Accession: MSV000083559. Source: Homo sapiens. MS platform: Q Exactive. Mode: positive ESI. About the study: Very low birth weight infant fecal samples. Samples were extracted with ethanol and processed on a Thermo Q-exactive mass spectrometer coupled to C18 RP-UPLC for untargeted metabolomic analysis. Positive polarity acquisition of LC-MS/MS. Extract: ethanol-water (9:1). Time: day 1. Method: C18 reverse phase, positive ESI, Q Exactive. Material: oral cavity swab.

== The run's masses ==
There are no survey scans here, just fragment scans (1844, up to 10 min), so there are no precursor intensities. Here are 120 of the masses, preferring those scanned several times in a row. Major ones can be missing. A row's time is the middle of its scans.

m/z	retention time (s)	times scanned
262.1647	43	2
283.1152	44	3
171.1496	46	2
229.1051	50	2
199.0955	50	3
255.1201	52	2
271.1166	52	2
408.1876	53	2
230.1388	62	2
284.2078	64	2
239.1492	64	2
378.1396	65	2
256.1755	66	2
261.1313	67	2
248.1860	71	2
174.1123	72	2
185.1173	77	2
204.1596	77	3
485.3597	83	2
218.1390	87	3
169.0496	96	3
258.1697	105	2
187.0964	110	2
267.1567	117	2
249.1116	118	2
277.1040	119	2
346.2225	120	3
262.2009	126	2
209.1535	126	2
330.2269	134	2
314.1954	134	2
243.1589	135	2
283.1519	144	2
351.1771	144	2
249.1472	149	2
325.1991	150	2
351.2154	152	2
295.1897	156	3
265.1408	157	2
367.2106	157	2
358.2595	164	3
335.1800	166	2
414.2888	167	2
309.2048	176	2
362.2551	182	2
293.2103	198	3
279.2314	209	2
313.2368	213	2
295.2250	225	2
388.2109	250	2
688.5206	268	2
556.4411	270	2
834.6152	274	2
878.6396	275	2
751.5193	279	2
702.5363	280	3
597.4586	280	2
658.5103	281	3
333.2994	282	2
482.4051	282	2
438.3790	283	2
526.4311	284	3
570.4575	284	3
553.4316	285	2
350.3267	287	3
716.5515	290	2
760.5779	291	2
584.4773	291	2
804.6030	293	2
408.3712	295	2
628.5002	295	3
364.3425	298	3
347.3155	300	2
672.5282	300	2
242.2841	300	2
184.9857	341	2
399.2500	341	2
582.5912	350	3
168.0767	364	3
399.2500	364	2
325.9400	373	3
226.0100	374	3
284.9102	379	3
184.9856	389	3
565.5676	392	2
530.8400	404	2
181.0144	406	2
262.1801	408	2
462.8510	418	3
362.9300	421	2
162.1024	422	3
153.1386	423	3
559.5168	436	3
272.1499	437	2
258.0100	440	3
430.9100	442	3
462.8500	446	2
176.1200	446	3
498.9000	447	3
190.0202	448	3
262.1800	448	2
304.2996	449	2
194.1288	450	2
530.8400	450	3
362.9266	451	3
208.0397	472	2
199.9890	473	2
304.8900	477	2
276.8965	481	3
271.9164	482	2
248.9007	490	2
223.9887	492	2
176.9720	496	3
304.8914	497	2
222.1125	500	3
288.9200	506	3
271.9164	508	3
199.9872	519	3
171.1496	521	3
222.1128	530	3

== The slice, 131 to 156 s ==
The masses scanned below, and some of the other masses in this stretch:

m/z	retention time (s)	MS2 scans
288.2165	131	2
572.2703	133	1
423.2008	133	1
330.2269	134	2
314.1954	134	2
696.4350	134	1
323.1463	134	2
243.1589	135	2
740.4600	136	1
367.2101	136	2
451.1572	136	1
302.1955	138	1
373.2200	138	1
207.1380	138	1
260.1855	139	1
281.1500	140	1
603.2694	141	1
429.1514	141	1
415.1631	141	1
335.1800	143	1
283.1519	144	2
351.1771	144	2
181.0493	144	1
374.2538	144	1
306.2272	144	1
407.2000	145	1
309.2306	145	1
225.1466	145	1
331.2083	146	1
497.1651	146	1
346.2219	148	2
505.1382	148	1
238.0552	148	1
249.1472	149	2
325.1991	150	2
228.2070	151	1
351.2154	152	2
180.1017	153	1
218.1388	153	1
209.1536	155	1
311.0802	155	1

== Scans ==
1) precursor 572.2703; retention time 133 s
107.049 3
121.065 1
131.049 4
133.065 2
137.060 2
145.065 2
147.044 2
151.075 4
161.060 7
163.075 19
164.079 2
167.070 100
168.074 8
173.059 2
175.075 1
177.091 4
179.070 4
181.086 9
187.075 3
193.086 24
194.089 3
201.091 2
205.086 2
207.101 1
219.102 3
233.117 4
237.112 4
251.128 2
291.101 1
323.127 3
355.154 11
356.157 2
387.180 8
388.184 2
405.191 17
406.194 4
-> Tentatively Ssioriside, COc1cc(CC(CO)C(COC2OCC(O)C(O)C2O)Cc2cc(OC)c(O)c(OC)c2)cc(OC)c1O or a related isomer (C27H38O12, [M+NH4]+). (p = 0.69). Class: Lignan glycosides.
Annotated peaks: 405.191 = C22H29O7+; 233.117 = C14H17O3+; 193.086 = C11H13O3+; 181.086 = C10H13O3+; 179.070 = C10H11O3+; 167.070 = C9H11O3+; 163.075 = C10H11O2+; 161.060 = C10H9O2+; 151.075 = C9H11O2+

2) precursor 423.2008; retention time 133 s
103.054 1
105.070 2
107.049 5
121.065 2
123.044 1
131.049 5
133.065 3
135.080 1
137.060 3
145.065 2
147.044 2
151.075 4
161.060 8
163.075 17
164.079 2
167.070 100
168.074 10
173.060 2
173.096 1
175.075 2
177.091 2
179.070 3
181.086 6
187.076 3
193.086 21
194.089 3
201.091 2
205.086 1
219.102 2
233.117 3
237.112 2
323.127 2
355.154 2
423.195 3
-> [M+H]+ of C22H30O8; best candidate, uncertain: 5,5'-Dimethoxysecoisolariciresinol, COc1cc(CC(CO)C(CO)Cc2cc(OC)c(O)c(OC)c2)cc(OC)c1O. (p = 0.56). Class: Dibenzylbutane lignans.
Annotated peaks: 193.086 = C11H13O3+; 181.086 = C10H13O3+; 167.070 = C9H11O3+; 163.075 = C10H11O2+; 161.060 = C10H9O2+; 151.075 = C9H11O2+; 131.049 = C9H7O+; 107.049 = C7H7O+
Structure candidates for C22H30O8 [M+H]+, most likely first: 5,5'-Dimethoxysecoisolariciresinol, COc1cc(CC(CO)C(CO)Cc2cc(OC)c(O)c(OC)c2)cc(OC)c1O (56%); COc1cc(CC(O)C(O)CC(O)CCc2cc(OC)c(O)c(OC)c2)ccc1O (4%); none of these (40%)

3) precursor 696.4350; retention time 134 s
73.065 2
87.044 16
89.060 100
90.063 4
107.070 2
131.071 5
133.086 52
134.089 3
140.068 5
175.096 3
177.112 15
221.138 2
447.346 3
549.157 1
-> [M+NH4]+ of C30H62O16, probably HO-PEG15-OH, OCCOCCOCCOCCOCCOCCOCCOCCOCCOCCOCCOCCOCCOCCOCCO. (p = 0.89). Class: Organooxygen compounds.
Annotated peaks: 177.112 = C8H17O4+; 133.086 = C6H13O3+; 131.071 = C6H11O3+; 89.060 = C4H9O2+; 87.044 = C4H7O2+
Structure candidates for C30H62O16 [M+NH4]+, most likely first: HO-PEG15-OH, OCCOCCOCCOCCOCCOCCOCCOCCOCCOCCOCCOCCOCCOCCOCCO (89%); none of these (11%)

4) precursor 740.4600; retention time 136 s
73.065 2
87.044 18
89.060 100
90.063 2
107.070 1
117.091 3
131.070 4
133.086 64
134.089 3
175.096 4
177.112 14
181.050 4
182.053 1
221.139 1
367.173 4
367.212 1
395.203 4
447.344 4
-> [M+NH4]+ of C32H66O17, probably HO-PEG16-OH, OCCOCCOCCOCCOCCOCCOCCOCCOCCOCCOCCOCCOCCOCCOCCOCCO. (p = 0.84). Class: Organooxygen compounds.
Annotated peaks: 177.112 = C8H17O4+; 133.086 = C6H13O3+; 131.070 = C6H11O3+; 89.060 = C4H9O2+; 87.044 = C4H7O2+
Structure candidates for C32H66O17 [M+NH4]+, most likely first: HO-PEG16-OH, OCCOCCOCCOCCOCCOCCOCCOCCOCCOCCOCCOCCOCCOCCOCCOCCO (84%); none of these (16%)

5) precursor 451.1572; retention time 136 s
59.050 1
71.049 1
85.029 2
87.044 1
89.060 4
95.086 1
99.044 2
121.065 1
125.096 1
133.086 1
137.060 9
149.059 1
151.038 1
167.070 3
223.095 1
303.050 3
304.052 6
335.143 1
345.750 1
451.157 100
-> Tentative composition C22H27O10+. This scan alone may not settle the call. (p = 0.51).
Annotated peaks: 451.157 = C22H27O10+ (precursor); 303.050 = C15H11O7+; 167.070 = C9H11O3+; 151.038 = C8H7O3+; 149.059 = C9H9O2+; 137.060 = C8H9O2+; 133.086 = C6H13O3+; 125.096 = C8H13O+; 121.065 = C8H9O+; 99.044 = C5H7O2+; 95.086 = C7H11+; 89.060 = C4H9O2+; 87.044 = C4H7O2+; 85.029 = C4H5O2+; 71.049 = C4H7O+; 59.050 = C3H7O+

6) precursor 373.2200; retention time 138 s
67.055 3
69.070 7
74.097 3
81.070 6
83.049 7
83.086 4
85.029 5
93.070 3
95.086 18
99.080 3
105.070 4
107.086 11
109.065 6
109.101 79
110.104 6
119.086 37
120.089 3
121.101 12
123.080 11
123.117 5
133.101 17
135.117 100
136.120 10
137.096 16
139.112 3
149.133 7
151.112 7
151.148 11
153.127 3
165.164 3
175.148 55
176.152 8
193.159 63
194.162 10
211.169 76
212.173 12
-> Ion C19H33O7+, likely [M+H]+ of C19H32O7; structure open. (p = 0.98).
Annotated peaks: 211.169 = C13H23O2+; 193.159 = C13H21O+; 175.148 = C13H19+; 151.148 = C11H19+; 151.112 = C10H15O+; 149.133 = C11H17+; 137.096 = C9H13O+; 135.117 = C10H15+; 133.101 = C10H13+; 123.117 = C9H15+; 123.080 = C8H11O+; 121.101 = C9H13+; 119.086 = C9H11+; 109.101 = C8H13+; 109.065 = C7H9O+; 107.086 = C8H11+; 95.086 = C7H11+; 85.029 = C4H5O2+; 83.049 = C5H7O+; 81.070 = C6H9+; 69.070 = C5H9+
Structure candidates for C19H32O7 [M+H]+, most likely first: CC1=CC(=O)CC(C)(C)C1CCC(C)OC1OC(CO)C(O)C(O)C1O (12%); none of these (88%)

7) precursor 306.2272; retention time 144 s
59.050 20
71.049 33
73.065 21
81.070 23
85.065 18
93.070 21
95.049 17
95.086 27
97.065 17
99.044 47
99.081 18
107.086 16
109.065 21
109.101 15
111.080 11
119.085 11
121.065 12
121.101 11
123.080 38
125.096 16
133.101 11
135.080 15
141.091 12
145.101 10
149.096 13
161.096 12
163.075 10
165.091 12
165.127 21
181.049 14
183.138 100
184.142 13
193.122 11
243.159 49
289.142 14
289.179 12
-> Tentative composition C15H32NO5+. Another ion of the same compound would help confirm this. (p = 0.79).
Annotated peaks: 243.159 = C13H23O4+; 193.122 = C12H17O2+; 165.127 = C11H17O+; 165.091 = C10H13O2+; 163.075 = C10H11O2+; 161.096 = C11H13O+; 149.096 = C10H13O+; 145.101 = C11H13+; 141.091 = C8H13O2+; 135.080 = C9H11O+; 133.101 = C10H13+; 125.096 = C8H13O+; 123.080 = C8H11O+; 121.101 = C9H13+; 121.065 = C8H9O+; 119.085 = C9H11+; 111.080 = C7H11O+; 109.101 = C8H13+; 109.065 = C7H9O+; 107.086 = C8H11+; 99.081 = C6H11O+; 99.044 = C5H7O2+; 97.065 = C6H9O+; 95.086 = C7H11+; 95.049 = C6H7O+; 93.070 = C7H9+; 85.065 = C5H9O+; 81.070 = C6H9+; 73.065 = C4H9O+; 71.049 = C4H7O+; 59.050 = C3H7O+

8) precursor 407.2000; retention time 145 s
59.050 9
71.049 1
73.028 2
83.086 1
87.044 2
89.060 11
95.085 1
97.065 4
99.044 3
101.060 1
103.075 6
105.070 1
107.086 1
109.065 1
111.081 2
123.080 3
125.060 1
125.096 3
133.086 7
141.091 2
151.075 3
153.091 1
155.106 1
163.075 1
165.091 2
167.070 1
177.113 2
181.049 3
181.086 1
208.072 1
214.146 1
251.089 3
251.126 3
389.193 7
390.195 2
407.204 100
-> Low-mass fragments fit 133.086 C6H13O3+, 125.060 C7H9O2+, 111.081 C7H11O+, 107.086 C8H11+, 105.070 C8H9+, 101.060 C5H9O2+, 99.044 C5H7O2+, 97.065 C6H9O+, 95.085 C7H11+, 89.060 C4H9O2+, 87.044 C4H7O2+, 83.086 C6H11+, 73.028 C3H5O2+, 71.049 C4H7O+, 59.050 C3H7O+. Formula: undetermined. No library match.

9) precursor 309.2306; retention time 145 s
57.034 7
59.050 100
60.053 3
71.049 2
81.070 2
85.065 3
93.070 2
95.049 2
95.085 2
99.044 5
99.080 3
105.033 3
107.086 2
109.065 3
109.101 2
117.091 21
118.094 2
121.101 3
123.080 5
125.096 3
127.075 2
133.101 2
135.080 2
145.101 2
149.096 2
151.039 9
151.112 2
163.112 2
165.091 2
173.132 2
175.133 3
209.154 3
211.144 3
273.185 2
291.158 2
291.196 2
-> Low-mass fragments fit 117.091 C6H13O2+, 59.050 C3H7O+, 57.034 C3H5O+. Formula: undetermined. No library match.

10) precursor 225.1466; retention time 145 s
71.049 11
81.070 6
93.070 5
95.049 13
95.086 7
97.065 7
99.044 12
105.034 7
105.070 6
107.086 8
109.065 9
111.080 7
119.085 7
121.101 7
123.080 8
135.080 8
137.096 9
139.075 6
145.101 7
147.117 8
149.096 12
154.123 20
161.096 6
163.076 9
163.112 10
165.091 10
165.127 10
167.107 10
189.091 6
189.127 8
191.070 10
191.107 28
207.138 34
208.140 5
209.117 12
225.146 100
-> Low-mass fragments fit 154.123 C9H16NO+, 149.096 C10H13O+, 147.117 C11H15+, 137.096 C9H13O+, 135.080 C9H11O+, 123.080 C8H11O+, 121.101 C9H13+, 119.085 C9H11+, 111.080 C7H11O+, 109.065 C7H9O+, 105.070 C8H9+, 99.044 C5H7O2+, 97.065 C6H9O+, 95.086 C7H11+, 95.049 C6H7O+, 93.070 C7H9+, 71.049 C4H7O+. Formula: undetermined. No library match.

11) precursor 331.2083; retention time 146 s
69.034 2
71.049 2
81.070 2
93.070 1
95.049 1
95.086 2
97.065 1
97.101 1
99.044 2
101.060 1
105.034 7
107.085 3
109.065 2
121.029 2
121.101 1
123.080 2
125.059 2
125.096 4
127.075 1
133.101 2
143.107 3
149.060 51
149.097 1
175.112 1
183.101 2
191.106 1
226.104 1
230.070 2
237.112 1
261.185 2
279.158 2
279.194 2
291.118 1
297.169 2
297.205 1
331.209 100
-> Composition C15H32NaO6+; not identified further. Another ion of the same compound would help confirm this.

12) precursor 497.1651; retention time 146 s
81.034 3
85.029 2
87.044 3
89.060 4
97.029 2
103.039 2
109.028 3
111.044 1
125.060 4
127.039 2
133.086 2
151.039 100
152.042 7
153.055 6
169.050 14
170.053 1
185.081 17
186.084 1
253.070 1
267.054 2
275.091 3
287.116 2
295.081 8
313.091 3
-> Tentatively COc1cc(C(=O)OCC2OC(Oc3cc(OC)c(OC)c(OC)c3)C(O)C(O)C2O)ccc1O or a related isomer (C23H28O12, [M+H]+). (p = 0.53).
Annotated peaks: 295.081 = C14H15O7+; 185.081 = C9H13O4+; 169.050 = C8H9O4+; 153.055 = C8H9O3+; 151.039 = C8H7O3+; 125.060 = C7H9O2+; 89.060 = C4H9O2+

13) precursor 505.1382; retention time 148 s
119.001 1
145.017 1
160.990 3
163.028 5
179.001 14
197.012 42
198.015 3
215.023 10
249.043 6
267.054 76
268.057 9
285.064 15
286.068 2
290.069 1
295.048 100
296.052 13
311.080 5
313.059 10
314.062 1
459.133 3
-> Formula candidates: C22H25N4O8S+ 0.13. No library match.

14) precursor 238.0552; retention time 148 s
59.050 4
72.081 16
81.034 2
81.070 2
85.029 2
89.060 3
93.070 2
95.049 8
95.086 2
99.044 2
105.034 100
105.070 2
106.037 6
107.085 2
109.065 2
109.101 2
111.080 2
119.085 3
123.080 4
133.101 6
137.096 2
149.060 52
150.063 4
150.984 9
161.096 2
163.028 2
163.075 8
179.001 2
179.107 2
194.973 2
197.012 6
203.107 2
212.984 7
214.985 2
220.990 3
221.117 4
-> Low-mass fragments fit 95.049 C6H7O+. Formula: undetermined. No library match.

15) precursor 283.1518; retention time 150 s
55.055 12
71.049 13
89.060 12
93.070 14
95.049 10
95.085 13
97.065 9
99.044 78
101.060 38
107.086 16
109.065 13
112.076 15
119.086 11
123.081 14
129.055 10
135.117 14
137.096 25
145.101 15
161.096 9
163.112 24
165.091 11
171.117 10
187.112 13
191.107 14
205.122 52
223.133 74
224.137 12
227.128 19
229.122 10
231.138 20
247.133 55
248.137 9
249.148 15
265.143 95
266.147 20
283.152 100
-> Tentative composition C13H24NaO5+. This spectrum alone may not be enough to confirm it. (p = 0.66).
Annotated peaks: 283.152 = C13H24NaO5+ (precursor); 227.128 = C12H19O4+; 223.133 = C13H19O3+; 205.122 = C13H17O2+; 191.107 = C12H15O2+; 187.112 = C13H15O+; 165.091 = C10H13O2+; 163.112 = C11H15O+; 161.096 = C11H13O+; 145.101 = C11H13+; 137.096 = C9H13O+; 135.117 = C10H15+; 129.055 = C6H9O3+; 123.081 = C8H11O+; 119.086 = C9H11+; 109.065 = C7H9O+; 107.086 = C8H11+; 101.060 = C5H9O2+; 99.044 = C5H7O2+; 97.065 = C6H9O+; 95.085 = C7H11+; 95.049 = C6H7O+; 93.070 = C7H9+; 89.060 = C4H9O2+; 71.049 = C4H7O+; 55.055 = C4H7+

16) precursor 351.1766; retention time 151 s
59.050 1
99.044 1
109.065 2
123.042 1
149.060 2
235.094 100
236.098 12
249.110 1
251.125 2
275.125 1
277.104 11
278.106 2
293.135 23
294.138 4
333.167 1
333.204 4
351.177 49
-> Ion C17H28NaO6+, likely [M+Na]+ of C17H28O6; structure open. (p = 0.89).
Annotated peaks: 351.177 = C17H28NaO6+ (precursor); 293.135 = C14H22NaO5+ (loss of C3H6O); 277.104 = C13H18NaO5+ (loss of C4H10O); 235.094 = C11H16NaO4+

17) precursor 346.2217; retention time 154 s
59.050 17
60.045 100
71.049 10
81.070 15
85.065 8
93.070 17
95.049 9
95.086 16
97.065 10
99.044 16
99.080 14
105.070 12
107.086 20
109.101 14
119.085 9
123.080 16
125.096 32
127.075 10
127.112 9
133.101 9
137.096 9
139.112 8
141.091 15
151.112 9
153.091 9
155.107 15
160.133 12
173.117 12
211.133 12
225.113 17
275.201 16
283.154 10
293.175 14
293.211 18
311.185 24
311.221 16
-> Elutes with scan 16, and together they fit one molecule, C17H28O6, as [M+Na]+ there and [M+NH4]+ here. That would make the ion C17H32NO6+.
Annotated peaks: 311.185 = C17H27O5+ (loss of H2O + NH3); 293.175 = C17H25O4+ (loss of 2 H2O + NH3); 283.154 = C15H23O5+; 211.133 = C12H19O3+; 173.117 = C9H17O3+; 160.133 = C8H18NO2+; 155.107 = C9H15O2+; 153.091 = C9H13O2+; 151.112 = C10H15O+; 141.091 = C8H13O2+; 139.112 = C9H15O+; 137.096 = C9H13O+; 133.101 = C10H13+; 127.112 = C8H15O+; 127.075 = C7H11O2+; 125.096 = C8H13O+; 123.080 = C8H11O+; 119.085 = C9H11+; 109.101 = C8H13+; 107.086 = C8H11+; 105.070 = C8H9+; 99.080 = C6H11O+; 99.044 = C5H7O2+; 97.065 = C6H9O+; 95.086 = C7H11+; 95.049 = C6H7O+; 93.070 = C7H9+; 85.065 = C5H9O+; 81.070 = C6H9+; 71.049 = C4H7O+; 59.050 = C3H7O+

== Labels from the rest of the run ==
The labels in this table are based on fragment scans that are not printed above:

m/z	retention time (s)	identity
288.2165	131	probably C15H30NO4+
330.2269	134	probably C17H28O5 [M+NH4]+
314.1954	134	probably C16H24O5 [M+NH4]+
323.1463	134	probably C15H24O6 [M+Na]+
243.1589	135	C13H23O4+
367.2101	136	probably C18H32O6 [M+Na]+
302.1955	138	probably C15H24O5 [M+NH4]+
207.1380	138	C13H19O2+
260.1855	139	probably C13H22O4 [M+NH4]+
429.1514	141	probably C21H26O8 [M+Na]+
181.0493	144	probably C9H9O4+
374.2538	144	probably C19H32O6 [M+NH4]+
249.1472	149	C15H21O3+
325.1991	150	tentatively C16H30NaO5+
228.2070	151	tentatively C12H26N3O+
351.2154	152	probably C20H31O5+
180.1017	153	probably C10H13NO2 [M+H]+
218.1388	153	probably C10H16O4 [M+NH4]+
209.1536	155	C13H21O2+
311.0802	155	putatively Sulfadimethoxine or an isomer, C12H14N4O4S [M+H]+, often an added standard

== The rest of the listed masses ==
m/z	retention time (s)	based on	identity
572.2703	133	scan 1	tentatively Ssioriside or an isomer, C27H38O12 [M+NH4]+
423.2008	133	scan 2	tentatively 5,5'-Dimethoxysecoisolariciresinol, C22H30O8 [M+H]+
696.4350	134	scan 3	likely HO-PEG15-OH, C30H62O16 [M+NH4]+, usually a lab contaminant
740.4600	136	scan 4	likely HO-PEG16-OH, C32H66O17 [M+NH4]+, usually a lab contaminant
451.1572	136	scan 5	tentatively C22H27O10+
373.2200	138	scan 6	probably C19H32O7 [M+H]+
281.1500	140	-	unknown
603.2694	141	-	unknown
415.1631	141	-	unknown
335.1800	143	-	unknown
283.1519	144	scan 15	tentatively C13H24NaO5+
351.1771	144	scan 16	probably C17H28O6 [M+Na]+
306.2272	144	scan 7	tentatively C15H32NO5+
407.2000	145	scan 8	unknown
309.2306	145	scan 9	unknown
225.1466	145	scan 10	unknown
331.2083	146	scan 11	probably C15H32NaO6+
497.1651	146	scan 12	tentatively COc1cc(C(=O)OCC2OC(Oc3cc(OC)c(OC)c(OC)c3)C(O)C(O)C2O)ccc1O or an isomer, C23H28O12 [M+H]+
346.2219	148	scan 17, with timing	probably [M+NH4]+ of the molecule that gives 351.1771 (C17H28O6)
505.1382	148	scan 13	unknown
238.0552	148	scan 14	unknown

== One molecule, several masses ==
- At 144 s, 2 masses probably come from one molecule, C17H28O6: 351.1771 [M+Na]+ and 346.2219 [M+NH4]+.